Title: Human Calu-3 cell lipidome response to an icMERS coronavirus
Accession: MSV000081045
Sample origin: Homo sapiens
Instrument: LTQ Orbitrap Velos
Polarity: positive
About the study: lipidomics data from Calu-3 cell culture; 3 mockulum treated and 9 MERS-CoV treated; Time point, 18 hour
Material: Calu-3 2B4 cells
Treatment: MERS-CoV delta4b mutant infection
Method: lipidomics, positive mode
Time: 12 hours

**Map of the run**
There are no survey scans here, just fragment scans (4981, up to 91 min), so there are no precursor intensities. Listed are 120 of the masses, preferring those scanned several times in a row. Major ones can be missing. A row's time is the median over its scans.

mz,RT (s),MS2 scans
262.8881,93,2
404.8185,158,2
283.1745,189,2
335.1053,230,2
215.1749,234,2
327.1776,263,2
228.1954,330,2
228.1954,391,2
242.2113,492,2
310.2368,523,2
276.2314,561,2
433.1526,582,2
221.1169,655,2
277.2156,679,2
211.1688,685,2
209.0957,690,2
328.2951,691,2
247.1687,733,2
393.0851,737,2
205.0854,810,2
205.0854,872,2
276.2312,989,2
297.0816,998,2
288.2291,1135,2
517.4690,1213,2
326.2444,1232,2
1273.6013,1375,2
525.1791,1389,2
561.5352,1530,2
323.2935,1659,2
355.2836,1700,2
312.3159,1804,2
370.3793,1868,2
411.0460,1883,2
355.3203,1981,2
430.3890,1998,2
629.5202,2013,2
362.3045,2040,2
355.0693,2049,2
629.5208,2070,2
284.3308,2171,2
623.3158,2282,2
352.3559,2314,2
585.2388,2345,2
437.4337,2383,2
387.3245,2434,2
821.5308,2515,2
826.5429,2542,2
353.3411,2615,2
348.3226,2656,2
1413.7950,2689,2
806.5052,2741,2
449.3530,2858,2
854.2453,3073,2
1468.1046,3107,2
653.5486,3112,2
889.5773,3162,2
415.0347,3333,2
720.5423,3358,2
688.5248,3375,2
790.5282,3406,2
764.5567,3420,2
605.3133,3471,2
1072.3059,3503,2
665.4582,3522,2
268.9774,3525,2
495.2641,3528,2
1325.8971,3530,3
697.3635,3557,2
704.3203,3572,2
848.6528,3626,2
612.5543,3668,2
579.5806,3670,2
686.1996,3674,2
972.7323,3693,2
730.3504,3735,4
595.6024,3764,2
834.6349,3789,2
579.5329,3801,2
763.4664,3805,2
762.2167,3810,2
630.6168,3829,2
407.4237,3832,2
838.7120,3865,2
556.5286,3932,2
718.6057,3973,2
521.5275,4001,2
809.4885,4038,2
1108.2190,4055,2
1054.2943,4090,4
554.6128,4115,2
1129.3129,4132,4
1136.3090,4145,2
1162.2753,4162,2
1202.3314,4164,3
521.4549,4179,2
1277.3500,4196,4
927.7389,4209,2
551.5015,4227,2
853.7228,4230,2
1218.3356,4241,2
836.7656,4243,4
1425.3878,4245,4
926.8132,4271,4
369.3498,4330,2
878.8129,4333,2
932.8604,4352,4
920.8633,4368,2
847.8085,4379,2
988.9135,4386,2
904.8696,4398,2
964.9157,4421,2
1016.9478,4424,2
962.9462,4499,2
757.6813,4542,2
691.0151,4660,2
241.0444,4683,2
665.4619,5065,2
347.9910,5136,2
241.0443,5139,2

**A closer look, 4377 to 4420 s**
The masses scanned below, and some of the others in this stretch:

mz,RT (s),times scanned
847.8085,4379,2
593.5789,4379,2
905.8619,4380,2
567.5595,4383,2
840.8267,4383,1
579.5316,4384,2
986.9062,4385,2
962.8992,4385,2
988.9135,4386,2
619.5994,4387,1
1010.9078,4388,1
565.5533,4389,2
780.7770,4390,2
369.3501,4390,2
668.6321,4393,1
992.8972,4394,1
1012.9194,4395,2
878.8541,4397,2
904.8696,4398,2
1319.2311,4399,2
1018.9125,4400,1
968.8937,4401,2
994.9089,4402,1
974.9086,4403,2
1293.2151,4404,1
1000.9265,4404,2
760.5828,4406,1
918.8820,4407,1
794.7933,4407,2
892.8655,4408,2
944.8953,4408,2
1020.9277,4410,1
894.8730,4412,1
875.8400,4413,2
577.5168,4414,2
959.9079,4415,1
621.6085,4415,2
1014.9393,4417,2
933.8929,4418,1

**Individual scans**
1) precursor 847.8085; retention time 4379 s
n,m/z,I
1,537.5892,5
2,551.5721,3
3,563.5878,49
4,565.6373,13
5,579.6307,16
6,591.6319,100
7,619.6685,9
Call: Best ion formula, uncertain: C55H107O5+. A better scan would help confirm this.

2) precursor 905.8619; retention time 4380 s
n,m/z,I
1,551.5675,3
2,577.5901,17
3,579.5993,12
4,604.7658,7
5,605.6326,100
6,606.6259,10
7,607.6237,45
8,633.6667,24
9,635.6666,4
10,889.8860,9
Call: Best ion formula, uncertain: C57H113N2O5+. A better scan would help confirm this. Estimated probability 0.73.
Peaks:
  633.6667 = C42H85N2O+
  605.6326 = C40H81N2O+
  577.5901 = C39H77O2+

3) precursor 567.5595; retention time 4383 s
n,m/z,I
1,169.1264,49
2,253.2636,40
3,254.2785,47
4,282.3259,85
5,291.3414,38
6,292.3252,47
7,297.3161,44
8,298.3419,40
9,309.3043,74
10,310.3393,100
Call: Best ion formula, uncertain: C39H71N2+. A better scan would help confirm this.

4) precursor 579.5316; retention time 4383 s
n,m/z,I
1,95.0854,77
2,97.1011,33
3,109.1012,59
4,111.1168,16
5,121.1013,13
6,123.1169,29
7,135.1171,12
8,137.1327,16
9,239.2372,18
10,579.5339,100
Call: Best ion formula, uncertain: C37H71O4+.
Peaks:
  579.5339 = precursor
  239.2372 = C16H31O+
  137.1327 = C10H17+
  135.1171 = C10H15+
  123.1169 = C9H15+
  121.1013 = C9H13+
  111.1168 = C8H15+
  109.1012 = C8H13+
  97.1011 = C7H13+
  95.0854 = C7H11+

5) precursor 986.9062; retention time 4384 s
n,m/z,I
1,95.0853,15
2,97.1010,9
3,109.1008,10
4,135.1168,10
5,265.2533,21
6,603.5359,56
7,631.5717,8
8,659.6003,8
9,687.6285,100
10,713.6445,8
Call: Lipid: TG 60:3 (C63H116O6, [M+NH4]+).
Peaks:
  713.6445 = C47H85O4+
  687.6285 = C45H83O4+
  659.6003 = C43H79O4+
  603.5359 = C39H71O4+
  265.2533 = C18H33O+
  135.1168 = C10H15+
  109.1008 = C8H13+
  97.1010 = C7H13+
  95.0853 = C7H11+

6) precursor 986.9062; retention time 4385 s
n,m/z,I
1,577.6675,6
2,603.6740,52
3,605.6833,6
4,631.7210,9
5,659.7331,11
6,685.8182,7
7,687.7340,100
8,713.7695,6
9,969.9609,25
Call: Composition C63H120NO6+; not identified further. A better scan would help confirm this.

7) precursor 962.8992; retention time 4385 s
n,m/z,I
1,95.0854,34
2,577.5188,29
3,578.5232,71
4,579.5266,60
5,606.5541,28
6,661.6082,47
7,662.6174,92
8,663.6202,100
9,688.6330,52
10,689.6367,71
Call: Best ion formula, uncertain: C61H118NO6+. The selected precursor is its M+2 isotope peak.

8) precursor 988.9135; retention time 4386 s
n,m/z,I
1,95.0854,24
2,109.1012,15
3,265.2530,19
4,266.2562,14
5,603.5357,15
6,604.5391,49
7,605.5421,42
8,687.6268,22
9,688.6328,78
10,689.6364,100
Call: Best ion formula, uncertain: C63H120NO6+. The selected precursor is its M+2 isotope peak.

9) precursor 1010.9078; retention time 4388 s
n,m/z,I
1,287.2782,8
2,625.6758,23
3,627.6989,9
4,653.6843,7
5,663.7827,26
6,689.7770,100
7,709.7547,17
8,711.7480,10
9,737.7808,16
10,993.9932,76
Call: Best ion formula, uncertain: C65H120NO6+. A better scan would help confirm this.

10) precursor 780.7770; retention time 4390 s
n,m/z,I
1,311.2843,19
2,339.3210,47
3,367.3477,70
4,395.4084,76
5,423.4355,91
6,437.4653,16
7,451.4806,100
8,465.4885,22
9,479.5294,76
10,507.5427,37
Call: Best ion formula, uncertain: C50H102NO4+. A better scan would help confirm this. Much of the strong signal is not assigned to this ion.

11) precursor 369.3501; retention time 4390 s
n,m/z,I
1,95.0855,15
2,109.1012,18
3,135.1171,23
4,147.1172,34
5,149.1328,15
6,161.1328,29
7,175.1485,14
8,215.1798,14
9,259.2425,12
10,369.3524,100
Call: Composition C27H45+; not identified further. Estimated probability 1.00. Likely class: Steroids and steroid derivatives.
Peaks:
  369.3524 = precursor
  259.2425 = C19H31+
  215.1798 = C16H23+
  175.1485 = C13H19+
  161.1328 = C12H17+
  149.1328 = C11H17+
  147.1172 = C11H15+
  135.1171 = C10H15+
  109.1012 = C8H13+
  95.0855 = C7H11+

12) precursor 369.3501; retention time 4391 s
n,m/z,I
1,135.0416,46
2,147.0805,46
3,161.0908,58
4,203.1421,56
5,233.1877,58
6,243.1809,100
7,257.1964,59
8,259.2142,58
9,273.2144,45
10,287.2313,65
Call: Composition C27H45+; not identified further. A better scan would help confirm this. Much of the strong signal is not assigned to this ion.

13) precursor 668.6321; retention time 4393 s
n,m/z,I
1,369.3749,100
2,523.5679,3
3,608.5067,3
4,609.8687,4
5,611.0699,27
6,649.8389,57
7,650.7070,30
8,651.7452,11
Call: Best ion formula, uncertain: C45H82NO2+.

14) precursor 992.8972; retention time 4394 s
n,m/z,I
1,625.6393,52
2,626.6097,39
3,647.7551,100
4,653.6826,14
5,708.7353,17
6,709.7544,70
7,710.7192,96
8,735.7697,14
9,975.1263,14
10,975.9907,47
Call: Best ion formula, uncertain: C65H118NO5+. A better scan would help confirm this.

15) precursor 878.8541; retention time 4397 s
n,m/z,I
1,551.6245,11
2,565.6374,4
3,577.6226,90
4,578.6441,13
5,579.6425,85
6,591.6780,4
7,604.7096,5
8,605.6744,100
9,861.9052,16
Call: Best ion formula, uncertain: C56H112NO5+. A better scan would help confirm this.

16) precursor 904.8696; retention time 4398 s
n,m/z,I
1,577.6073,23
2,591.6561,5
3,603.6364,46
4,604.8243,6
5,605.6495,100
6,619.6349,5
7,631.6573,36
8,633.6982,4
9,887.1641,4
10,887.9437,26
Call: Best ion formula, uncertain: C58H114NO5+. A better scan would help confirm this.

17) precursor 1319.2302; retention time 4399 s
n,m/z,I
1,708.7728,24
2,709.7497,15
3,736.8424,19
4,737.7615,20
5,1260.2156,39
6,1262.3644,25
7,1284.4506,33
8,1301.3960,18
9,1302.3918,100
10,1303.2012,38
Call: Best ion formula, uncertain: C90H160NO4+. Another ion of the same compound would help confirm this. Much of the strong signal is not assigned to this ion.

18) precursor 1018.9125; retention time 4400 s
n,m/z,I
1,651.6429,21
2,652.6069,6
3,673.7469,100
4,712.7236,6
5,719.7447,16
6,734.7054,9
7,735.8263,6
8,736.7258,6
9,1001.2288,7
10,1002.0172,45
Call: Best ion formula, uncertain: C67H120NO5+. Estimated probability 0.56.
Peaks:
  734.7054 = C47H92NO4+
  719.7447 = C52H95+
  651.6429 = C46H83O+

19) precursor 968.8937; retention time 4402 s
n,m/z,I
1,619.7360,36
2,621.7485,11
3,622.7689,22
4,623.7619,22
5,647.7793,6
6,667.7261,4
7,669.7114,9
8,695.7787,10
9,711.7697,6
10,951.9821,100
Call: Best ion formula, uncertain: C63H118NO5+. A better scan would help confirm this.

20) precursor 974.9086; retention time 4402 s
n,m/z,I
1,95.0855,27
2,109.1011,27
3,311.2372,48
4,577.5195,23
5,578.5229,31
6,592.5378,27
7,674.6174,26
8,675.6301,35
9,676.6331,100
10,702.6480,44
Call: [M+NH4]+ of TG 59:2, C62H116O6 (rule-based lipid annotation).
Peaks:
  675.6301 = C44H83O4+
  577.5195 = C37H69O4+
  311.2372 = C22H31O+
  109.1011 = C8H13+
  95.0855 = C7H11+

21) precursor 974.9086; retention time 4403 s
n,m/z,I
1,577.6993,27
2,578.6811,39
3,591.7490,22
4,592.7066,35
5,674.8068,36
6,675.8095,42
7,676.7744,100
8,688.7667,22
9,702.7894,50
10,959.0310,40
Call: Best ion formula, uncertain: C62H120NO6+.

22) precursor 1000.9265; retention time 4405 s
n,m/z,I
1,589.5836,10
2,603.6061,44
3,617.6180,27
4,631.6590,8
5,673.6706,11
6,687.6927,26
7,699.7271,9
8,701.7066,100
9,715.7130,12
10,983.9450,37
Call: Best ion formula, uncertain: C64H122NO6+. A better scan would help confirm this. Estimated probability 0.72.
Peaks:
  603.6061 = C41H79O2+

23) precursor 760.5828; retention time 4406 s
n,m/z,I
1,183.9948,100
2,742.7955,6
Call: Probably PC 34:1, C42H82NO8P, as [M+H]+. Estimated probability 0.80.

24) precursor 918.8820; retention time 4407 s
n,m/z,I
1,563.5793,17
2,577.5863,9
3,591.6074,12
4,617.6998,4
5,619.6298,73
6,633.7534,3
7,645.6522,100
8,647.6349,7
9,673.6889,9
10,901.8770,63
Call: Best ion formula, uncertain: C59H116NO5+. A better scan would help confirm this.

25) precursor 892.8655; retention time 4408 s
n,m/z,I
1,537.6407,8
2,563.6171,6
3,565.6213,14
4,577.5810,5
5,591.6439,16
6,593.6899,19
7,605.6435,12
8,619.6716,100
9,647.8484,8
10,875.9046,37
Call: Best ion formula, uncertain: C57H114NO5+. A better scan would help confirm this.

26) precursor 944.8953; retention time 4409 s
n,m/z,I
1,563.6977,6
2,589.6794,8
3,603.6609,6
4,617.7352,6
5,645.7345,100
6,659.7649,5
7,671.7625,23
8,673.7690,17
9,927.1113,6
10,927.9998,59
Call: Best ion formula, uncertain: C61H118NO5+. A better scan would help confirm this.

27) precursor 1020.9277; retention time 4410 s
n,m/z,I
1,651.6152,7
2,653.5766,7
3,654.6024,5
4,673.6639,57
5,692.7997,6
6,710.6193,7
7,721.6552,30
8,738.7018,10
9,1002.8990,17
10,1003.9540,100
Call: Best ion formula, uncertain: C67H122NO5+. A better scan would help confirm this.

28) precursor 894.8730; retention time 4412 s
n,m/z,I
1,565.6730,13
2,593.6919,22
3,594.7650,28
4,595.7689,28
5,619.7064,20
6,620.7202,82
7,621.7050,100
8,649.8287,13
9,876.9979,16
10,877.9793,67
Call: Best ion formula, uncertain: C57H114NO5+. The selected precursor is its M+2 isotope peak.

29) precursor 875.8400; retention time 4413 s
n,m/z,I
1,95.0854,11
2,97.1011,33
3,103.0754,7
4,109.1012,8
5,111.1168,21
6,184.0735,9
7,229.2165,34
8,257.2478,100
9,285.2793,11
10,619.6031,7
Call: Likely formula C57H110O5 ([M+H]+, ion C57H111O5+). Estimated probability 0.94. Likely class: Glycerolipids.
Peaks:
  619.6031 = C41H79O3+
  285.2793 = C18H37O2+
  257.2478 = C16H33O2+
  229.2165 = C14H29O2+
  111.1168 = C8H15+
  109.1012 = C8H13+
  103.0754 = C5H11O2+
  97.1011 = C7H13+
  95.0854 = C7H11+

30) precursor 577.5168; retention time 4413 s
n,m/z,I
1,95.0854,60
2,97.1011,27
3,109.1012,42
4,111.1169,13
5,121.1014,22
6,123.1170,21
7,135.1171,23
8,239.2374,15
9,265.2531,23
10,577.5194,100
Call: Composition C37H69O4+; not identified further. Estimated probability 1.00.
Peaks:
  577.5194 = precursor
  265.2531 = C18H33O+
  239.2374 = C16H31O+
  135.1171 = C10H15+
  123.1170 = C9H15+
  121.1014 = C9H13+
  111.1169 = C8H15+
  109.1012 = C8H13+
  97.1011 = C7H13+
  95.0854 = C7H11+

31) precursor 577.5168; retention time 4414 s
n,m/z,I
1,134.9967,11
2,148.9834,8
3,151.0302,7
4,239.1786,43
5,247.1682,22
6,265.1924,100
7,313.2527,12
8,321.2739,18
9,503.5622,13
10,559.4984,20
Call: Best ion formula, uncertain: C37H69O4+. A better scan would help confirm this.

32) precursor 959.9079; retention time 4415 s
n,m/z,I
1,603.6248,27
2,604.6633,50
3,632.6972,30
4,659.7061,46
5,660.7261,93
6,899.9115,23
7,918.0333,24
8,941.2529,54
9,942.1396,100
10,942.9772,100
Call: Best ion formula, uncertain: C61H119N2O5+. Another ion of the same compound would help confirm this.

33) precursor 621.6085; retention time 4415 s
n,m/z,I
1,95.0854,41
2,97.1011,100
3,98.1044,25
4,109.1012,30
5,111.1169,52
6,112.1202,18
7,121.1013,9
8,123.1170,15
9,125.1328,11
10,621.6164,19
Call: By mass alone: 125.1328 C9H17+, 123.1170 C9H15+, 121.1013 C9H13+, 111.1169 C8H15+, 109.1012 C8H13+, 97.1011 C7H13+, 95.0854 C7H11+. No formula scored well. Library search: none.

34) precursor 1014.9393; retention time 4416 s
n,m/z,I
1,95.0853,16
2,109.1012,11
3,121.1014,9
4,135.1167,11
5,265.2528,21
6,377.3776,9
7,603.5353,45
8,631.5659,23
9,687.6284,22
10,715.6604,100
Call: [M+NH4]+ of TG 62:3, C65H120O6 (rule-based lipid annotation).
Peaks:
  715.6604 = C47H87O4+
  687.6284 = C45H83O4+
  631.5659 = C41H75O4+
  603.5353 = C39H71O4+
  377.3776 = C26H49O+
  265.2528 = C18H33O+
  135.1167 = C10H15+
  121.1014 = C9H13+
  109.1012 = C8H13+
  95.0853 = C7H11+

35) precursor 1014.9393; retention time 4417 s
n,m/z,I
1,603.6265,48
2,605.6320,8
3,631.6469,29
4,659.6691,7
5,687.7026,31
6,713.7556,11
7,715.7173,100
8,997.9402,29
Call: Composition C65H124NO6+; not identified further.

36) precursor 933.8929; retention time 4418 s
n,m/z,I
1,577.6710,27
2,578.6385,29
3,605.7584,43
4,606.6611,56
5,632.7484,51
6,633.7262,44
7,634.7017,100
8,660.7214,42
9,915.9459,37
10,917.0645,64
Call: Best ion formula, uncertain: C59H117N2O5+. A better scan would help confirm this.

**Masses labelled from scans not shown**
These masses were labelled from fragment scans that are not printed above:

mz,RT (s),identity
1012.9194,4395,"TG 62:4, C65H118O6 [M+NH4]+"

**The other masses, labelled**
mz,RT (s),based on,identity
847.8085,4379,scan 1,tentatively C55H107O5+
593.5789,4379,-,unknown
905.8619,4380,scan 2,tentatively C57H113N2O5+
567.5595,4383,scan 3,tentatively C39H71N2+
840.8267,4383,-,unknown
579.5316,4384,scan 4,tentatively C37H71O4+
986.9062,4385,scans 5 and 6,"TG 60:3, C63H116O6 [M+NH4]+"
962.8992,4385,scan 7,perhaps an isotope peak of C61H118NO6+
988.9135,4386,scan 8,perhaps an isotope peak of C63H120NO6+
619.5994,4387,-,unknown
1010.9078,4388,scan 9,tentatively C65H120NO6+
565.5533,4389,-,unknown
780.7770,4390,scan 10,tentatively C50H102NO4+ (the spectrum may be mixed)
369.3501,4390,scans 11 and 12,C27H45+
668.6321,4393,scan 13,tentatively C45H82NO2+
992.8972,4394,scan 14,tentatively C65H118NO5+
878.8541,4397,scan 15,tentatively C56H112NO5+
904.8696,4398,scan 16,tentatively C58H114NO5+
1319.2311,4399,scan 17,tentatively C90H160NO4+ (the spectrum may be mixed)
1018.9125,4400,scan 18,tentatively C67H120NO5+
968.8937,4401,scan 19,tentatively C63H118NO5+
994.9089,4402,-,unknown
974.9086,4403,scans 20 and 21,"TG 59:2, C62H116O6 [M+NH4]+"
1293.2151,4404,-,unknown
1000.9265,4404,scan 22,tentatively C64H122NO6+
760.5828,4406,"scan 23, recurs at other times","likely PC 34:1, C42H82NO8P [M+H]+ (perhaps background, or a peak's tail)"
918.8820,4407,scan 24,tentatively C59H116NO5+
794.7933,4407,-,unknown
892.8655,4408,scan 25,tentatively C57H114NO5+
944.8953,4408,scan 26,tentatively C61H118NO5+
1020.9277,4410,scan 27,tentatively C67H122NO5+
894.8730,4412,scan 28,perhaps an isotope peak of C57H114NO5+
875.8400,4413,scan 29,probably C57H110O5 [M+H]+
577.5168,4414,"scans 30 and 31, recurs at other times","C37H69O4+ (perhaps background, or a peak's tail)"
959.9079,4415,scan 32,tentatively C61H119N2O5+
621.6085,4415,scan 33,unknown
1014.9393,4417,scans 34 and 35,"TG 62:3, C65H120O6 [M+NH4]+"
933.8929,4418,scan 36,tentatively C59H117N2O5+